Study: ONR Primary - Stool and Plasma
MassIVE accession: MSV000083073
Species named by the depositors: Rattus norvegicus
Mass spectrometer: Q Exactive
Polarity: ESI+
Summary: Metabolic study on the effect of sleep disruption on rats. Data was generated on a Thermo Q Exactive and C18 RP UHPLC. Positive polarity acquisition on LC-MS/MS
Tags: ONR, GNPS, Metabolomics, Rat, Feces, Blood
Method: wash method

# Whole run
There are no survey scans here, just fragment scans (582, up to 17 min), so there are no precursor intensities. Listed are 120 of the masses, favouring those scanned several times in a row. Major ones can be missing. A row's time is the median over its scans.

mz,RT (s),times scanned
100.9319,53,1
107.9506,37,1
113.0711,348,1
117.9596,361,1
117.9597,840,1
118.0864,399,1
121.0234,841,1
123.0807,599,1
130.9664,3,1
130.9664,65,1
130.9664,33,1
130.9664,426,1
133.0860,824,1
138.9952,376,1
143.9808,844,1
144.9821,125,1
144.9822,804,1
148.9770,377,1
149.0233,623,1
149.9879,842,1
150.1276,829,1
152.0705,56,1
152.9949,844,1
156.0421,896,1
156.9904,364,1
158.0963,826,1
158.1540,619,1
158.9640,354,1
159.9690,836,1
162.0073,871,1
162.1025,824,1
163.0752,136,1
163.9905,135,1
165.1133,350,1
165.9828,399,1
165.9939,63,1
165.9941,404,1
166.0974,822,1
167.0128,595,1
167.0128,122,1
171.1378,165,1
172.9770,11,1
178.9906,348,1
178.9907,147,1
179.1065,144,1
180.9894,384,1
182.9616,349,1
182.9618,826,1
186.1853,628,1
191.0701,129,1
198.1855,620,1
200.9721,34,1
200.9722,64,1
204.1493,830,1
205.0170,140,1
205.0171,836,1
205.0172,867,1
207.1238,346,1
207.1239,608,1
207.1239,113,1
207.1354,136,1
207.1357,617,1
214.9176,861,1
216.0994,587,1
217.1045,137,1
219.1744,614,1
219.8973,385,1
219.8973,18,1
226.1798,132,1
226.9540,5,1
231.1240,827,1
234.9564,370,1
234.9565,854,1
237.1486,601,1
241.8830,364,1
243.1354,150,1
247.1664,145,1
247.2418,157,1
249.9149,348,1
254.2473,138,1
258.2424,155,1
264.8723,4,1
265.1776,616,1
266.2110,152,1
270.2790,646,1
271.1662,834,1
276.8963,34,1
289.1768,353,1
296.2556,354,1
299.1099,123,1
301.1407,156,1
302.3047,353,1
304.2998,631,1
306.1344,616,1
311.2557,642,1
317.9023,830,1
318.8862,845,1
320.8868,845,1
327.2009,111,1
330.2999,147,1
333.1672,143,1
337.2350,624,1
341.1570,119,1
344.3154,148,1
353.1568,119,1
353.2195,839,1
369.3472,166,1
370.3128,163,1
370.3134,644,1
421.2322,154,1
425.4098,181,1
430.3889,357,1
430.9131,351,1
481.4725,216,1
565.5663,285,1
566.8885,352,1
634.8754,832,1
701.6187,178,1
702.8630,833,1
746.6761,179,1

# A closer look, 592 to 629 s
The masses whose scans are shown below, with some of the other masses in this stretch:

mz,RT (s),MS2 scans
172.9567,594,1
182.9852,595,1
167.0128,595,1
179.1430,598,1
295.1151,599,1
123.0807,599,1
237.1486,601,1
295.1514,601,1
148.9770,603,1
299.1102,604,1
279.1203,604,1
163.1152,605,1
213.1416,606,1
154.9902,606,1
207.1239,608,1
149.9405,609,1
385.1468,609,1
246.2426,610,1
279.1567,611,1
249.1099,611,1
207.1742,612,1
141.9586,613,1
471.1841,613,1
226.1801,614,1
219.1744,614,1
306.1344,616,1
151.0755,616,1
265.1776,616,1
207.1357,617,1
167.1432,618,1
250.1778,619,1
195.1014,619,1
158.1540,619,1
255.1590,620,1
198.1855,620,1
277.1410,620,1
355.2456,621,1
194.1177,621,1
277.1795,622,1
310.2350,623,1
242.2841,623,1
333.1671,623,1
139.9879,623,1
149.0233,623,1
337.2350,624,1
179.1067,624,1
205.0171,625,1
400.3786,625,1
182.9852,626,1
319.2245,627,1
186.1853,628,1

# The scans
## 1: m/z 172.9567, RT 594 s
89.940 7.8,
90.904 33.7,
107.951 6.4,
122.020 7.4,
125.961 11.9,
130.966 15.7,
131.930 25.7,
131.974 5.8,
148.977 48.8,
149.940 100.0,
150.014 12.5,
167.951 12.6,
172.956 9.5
Likely inorganic or metal-containing ion.

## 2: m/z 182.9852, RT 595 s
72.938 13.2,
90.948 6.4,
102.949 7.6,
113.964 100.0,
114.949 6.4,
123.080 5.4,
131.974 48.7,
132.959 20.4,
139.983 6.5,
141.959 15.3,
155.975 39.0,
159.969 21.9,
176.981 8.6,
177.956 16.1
Likely inorganic or metal-containing ion.

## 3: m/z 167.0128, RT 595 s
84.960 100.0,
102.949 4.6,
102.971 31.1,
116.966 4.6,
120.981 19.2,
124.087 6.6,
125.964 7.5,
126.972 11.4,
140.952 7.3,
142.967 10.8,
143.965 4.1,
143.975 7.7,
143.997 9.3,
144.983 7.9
Likely inorganic or metal-containing ion.

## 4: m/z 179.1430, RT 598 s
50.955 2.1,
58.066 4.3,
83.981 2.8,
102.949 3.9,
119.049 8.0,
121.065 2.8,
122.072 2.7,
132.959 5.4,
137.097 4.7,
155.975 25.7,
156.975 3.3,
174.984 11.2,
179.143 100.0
Ion formula probably C12H19O+. This scan alone may not settle the call.

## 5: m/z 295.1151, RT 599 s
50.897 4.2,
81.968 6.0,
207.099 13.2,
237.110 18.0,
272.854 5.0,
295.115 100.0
Ion formula C13H20NaO6+; adduct and structure open.
Peaks: 295.115 precursor | 237.110 C11H18NaO4+ loss of C2H2O2 | 207.099 C10H16NaO3+ loss of C3H4O3

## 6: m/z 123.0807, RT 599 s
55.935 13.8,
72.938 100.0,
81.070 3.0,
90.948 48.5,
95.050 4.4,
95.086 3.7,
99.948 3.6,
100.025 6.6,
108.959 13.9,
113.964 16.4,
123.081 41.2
C8H11O+; most likely C8H10O as [M+H]+. No structure assigned. Some main peaks are unassigned, so the spectrum may be mixed.

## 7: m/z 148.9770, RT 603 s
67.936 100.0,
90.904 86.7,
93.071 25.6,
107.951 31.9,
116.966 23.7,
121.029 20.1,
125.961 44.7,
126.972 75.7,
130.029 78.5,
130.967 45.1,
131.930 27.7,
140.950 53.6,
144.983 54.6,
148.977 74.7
Likely inorganic or metal-containing ion.

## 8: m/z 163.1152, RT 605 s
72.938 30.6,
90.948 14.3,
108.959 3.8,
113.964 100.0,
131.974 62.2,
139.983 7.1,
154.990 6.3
Ion formula probably C8H19OS+. This spectrum alone may not be enough to confirm it. Some main peaks are unassigned, so the spectrum may be mixed.

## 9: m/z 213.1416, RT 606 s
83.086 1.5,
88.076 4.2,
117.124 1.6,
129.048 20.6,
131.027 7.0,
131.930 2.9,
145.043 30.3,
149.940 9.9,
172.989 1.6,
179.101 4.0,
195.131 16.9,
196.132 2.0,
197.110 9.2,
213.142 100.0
Precursor loses H2O to 195.131. No formula scored well. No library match.

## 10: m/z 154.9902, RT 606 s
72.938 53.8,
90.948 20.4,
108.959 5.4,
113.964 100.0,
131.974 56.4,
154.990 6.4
Likely inorganic or metal-containing ion.

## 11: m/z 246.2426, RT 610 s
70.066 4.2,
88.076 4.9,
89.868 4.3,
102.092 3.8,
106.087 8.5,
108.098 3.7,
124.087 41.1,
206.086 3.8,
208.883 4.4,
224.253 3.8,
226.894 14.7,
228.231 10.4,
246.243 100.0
Ion formula probably C14H32NO2+.

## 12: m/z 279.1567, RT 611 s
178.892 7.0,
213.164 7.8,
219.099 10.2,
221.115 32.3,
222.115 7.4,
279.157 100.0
Ion formula C14H24NaO4+; adduct and structure open.
Peaks: 279.157 precursor | 221.115 C11H18NaO3+ loss of C3H6O | 219.099 C11H16NaO3+ loss of C3H8O

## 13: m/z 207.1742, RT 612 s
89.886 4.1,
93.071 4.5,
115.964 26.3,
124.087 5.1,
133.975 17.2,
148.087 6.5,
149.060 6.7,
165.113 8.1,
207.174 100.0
Ion formula probably C14H23O+. This spectrum alone may not be enough to confirm it.

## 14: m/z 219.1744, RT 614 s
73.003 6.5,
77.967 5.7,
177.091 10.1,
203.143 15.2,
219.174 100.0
Ion formula C15H23O+; adduct and structure open.

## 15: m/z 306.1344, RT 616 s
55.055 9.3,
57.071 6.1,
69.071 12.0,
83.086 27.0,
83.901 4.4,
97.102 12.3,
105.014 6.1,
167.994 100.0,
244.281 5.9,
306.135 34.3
Ion formula probably C17H24NS2+.
Peaks: 306.135 precursor | 167.994 C7H6NS2+ | 97.102 C7H13+ | 83.086 C6H11+ | 69.071 C5H9+ | 57.071 C4H9+ | 55.055 C4H7+

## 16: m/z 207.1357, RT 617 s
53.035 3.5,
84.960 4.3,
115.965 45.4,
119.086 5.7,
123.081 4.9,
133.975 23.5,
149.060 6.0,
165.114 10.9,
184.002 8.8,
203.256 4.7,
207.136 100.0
No formula scored well. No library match.

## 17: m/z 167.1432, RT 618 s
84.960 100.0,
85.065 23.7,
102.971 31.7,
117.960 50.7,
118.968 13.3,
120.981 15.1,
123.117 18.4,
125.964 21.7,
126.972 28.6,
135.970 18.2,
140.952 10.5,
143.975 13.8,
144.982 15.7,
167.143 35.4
C11H19O+; most likely C11H18O as [M+H]+. No structure assigned. Some main peaks are unassigned, so the spectrum may be mixed.

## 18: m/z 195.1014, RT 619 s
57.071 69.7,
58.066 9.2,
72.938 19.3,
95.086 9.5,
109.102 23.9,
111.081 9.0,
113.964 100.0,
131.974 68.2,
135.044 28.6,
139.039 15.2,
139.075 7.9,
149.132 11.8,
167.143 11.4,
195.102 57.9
C11H15O3+; most likely C11H14O3 as [M+H]+. No structure assigned.

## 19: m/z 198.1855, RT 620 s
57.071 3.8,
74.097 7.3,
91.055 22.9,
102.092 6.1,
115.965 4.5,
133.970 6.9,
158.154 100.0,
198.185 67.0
Ion formula probably C12H24NO+.
Peaks: 198.185 precursor | 158.154 C9H20NO+ loss of C3H4 | 102.092 C5H12NO+ loss of C7H12 | 91.055 C7H7+ | 74.097 C4H12N+

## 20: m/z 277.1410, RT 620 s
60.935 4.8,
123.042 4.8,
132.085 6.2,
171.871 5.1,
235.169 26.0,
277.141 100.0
Ion formula C14H22NaO4+; adduct and structure open. Another ion of the same compound would help confirm this.

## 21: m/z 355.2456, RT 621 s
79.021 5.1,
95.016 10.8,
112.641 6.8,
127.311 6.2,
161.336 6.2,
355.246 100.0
Ion formula probably C18H36NaO5+. Another ion of the same compound would help confirm this.

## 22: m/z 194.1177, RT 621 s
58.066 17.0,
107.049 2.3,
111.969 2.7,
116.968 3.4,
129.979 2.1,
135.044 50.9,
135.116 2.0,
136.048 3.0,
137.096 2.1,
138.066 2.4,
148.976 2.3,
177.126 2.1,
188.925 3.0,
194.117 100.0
Tentatively (4-carboxyphenyl)methyl-trimethylazanium, C[N+](C)(C)Cc1ccc(C(=O)O)cc1 or a related isomer (C11H16NO2, [M]+).
Peaks: 194.117 precursor | 137.096 C9H13O+ loss of C2H3NO | 135.044 C8H7O2+ loss of C3H9N | 107.049 C7H7O+ loss of C4H9NO | 58.066 C3H8N+
Possible structures for C11H16NO2 [M]+ (probability): (4-carboxyphenyl)methyl-trimethylazanium, C[N+](C)(C)Cc1ccc(C(=O)O)cc1 0.34 | (3-carboxyphenyl)methyl-trimethylazanium, C[N+](C)(C)Cc1cccc(C(=O)O)c1 0.06 | not listed 0.60

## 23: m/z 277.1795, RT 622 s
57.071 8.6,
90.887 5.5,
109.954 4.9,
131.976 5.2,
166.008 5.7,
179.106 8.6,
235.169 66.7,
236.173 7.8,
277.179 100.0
C17H25O3+; most likely C17H24O3 as [M+H]+. No structure assigned.
Peaks: 277.179 precursor | 235.169 C15H23O2+ loss of C2H2O | 179.106 C11H15O2+ loss of C6H10O | 57.071 C4H9+
Possible structures for C17H24O3 [M+H]+ (probability): (2,6-ditert-butyl-4-formylphenyl) acetate, CC(=O)Oc1c(C(C)(C)C)cc(C=O)cc1C(C)(C)C 0.35 | (2,4-ditert-butyl-6-formylphenyl) acetate, CC(=O)Oc1c(C=O)cc(C(C)(C)C)cc1C(C)(C)C 0.05 | (3,6-ditert-butyl-2-formylphenyl) acetate, CC(=O)Oc1c(C(C)(C)C)ccc(C(C)(C)C)c1C=O 0.03 | CC(=O)OC=C1C=C(C(C)(C)C)C(=O)C(C(C)(C)C)=C1 0.03 | not listed 0.54

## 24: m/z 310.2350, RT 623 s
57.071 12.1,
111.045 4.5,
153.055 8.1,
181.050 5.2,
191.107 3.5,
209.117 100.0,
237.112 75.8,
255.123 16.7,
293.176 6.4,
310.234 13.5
Ion formula C16H33NNaO3+; adduct and structure open. Another ion of the same compound would help confirm this. Some main peaks are unassigned, so the spectrum may be mixed.

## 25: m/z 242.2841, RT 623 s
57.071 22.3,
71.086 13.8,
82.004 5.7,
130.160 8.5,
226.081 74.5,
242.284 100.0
Ion formula C16H36N+; adduct and structure open.

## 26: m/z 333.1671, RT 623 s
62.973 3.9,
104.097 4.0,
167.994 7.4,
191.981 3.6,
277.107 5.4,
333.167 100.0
Ion formula probably C17H26NaO5+. This scan alone may not settle the call.

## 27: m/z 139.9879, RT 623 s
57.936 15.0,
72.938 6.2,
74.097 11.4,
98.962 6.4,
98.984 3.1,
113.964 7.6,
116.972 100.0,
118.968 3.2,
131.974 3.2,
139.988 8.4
Likely inorganic or metal-containing ion.

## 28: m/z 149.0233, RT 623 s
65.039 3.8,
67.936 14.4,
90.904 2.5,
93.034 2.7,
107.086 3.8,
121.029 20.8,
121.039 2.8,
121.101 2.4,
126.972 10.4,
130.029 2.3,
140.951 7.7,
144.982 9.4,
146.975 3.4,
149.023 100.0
Ion formula probably C8H5O3+. This scan alone may not settle the call.

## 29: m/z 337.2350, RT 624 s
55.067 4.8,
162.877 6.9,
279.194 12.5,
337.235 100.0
Ion formula probably C18H34NaO4+.
Peaks: 337.235 precursor | 279.194 C15H28NaO3+ loss of C3H6O

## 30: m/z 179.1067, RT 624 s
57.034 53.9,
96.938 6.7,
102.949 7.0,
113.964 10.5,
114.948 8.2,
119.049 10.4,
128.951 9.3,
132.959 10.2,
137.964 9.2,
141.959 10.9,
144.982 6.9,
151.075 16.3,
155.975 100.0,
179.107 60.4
C11H15O2+; most likely C11H14O2 as [M+H]+. No structure assigned.

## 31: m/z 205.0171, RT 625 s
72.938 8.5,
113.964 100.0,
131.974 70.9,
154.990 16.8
Likely inorganic or metal-containing ion.

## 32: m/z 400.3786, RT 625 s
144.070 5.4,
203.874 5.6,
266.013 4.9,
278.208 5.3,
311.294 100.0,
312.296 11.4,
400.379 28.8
Ion formula C24H50NO3+; adduct and structure open.
Peaks: 400.379 precursor | 311.294 C20H39O2+ loss of C4H11NO

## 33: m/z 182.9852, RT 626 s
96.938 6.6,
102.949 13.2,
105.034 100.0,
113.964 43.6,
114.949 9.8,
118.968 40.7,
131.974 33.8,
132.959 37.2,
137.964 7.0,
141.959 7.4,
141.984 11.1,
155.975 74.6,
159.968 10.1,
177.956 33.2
Likely inorganic or metal-containing ion.

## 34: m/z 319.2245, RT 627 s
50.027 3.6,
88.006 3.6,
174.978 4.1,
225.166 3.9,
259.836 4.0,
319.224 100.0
Ion formula probably C18H32NaO3+. Another ion of the same compound would help confirm this.

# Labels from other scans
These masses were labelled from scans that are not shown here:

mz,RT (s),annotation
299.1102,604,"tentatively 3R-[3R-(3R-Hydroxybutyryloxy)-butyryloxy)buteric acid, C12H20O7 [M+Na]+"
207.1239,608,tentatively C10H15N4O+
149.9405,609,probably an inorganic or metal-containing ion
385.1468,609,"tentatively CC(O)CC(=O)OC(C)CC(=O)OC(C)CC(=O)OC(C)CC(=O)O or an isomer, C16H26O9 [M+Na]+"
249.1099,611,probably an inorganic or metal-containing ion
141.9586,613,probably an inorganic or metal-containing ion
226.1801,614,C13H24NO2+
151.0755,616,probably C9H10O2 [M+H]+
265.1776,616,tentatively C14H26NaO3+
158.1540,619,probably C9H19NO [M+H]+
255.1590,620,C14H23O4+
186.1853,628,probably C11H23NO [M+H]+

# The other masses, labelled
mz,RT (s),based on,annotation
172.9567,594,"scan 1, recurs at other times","probably an inorganic or metal-containing ion (perhaps background, or a peak's tail)"
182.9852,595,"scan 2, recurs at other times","probably an inorganic or metal-containing ion (perhaps background, or a peak's tail)"
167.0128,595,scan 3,probably an inorganic or metal-containing ion
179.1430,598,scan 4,tentatively C12H19O+
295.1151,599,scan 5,C13H20NaO6+
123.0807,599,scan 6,probably C8H10O [M+H]+ (the spectrum may be mixed)
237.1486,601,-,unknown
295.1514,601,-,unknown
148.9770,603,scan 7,probably an inorganic or metal-containing ion
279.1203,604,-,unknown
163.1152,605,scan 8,tentatively C8H19OS+ (the spectrum may be mixed)
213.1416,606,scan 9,unknown
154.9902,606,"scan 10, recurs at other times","probably an inorganic or metal-containing ion (perhaps background, or a peak's tail)"
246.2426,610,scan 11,tentatively C14H32NO2+
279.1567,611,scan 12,C14H24NaO4+
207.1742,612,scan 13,tentatively C14H23O+
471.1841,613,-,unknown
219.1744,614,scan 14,probably C15H23O+
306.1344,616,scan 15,tentatively C17H24NS2+
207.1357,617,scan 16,unknown
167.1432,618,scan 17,probably C11H18O [M+H]+ (the spectrum may be mixed)
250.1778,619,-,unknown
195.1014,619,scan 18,probably C11H14O3 [M+H]+
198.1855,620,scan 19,tentatively C12H24NO+
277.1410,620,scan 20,probably C14H22NaO4+
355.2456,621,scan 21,tentatively C18H36NaO5+
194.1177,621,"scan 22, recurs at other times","tentatively (4-carboxyphenyl)methyl-trimethylazanium or an isomer, C11H16NO2 [M]+, usually a lab contaminant (perhaps background, or a peak's tail)"
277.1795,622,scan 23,probably C17H24O3 [M+H]+
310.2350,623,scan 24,probably C16H33NNaO3+ (the spectrum may be mixed)
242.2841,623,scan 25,probably C16H36N+
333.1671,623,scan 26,tentatively C17H26NaO5+
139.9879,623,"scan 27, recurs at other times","probably an inorganic or metal-containing ion (perhaps background, or a peak's tail)"
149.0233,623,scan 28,tentatively C8H5O3+
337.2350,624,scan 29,tentatively C18H34NaO4+
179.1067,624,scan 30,probably C11H14O2 [M+H]+
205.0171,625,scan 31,probably an inorganic or metal-containing ion
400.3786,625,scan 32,C24H50NO3+
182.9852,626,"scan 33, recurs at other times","probably an inorganic or metal-containing ion (perhaps background, or a peak's tail)"
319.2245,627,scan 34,tentatively C18H32NaO3+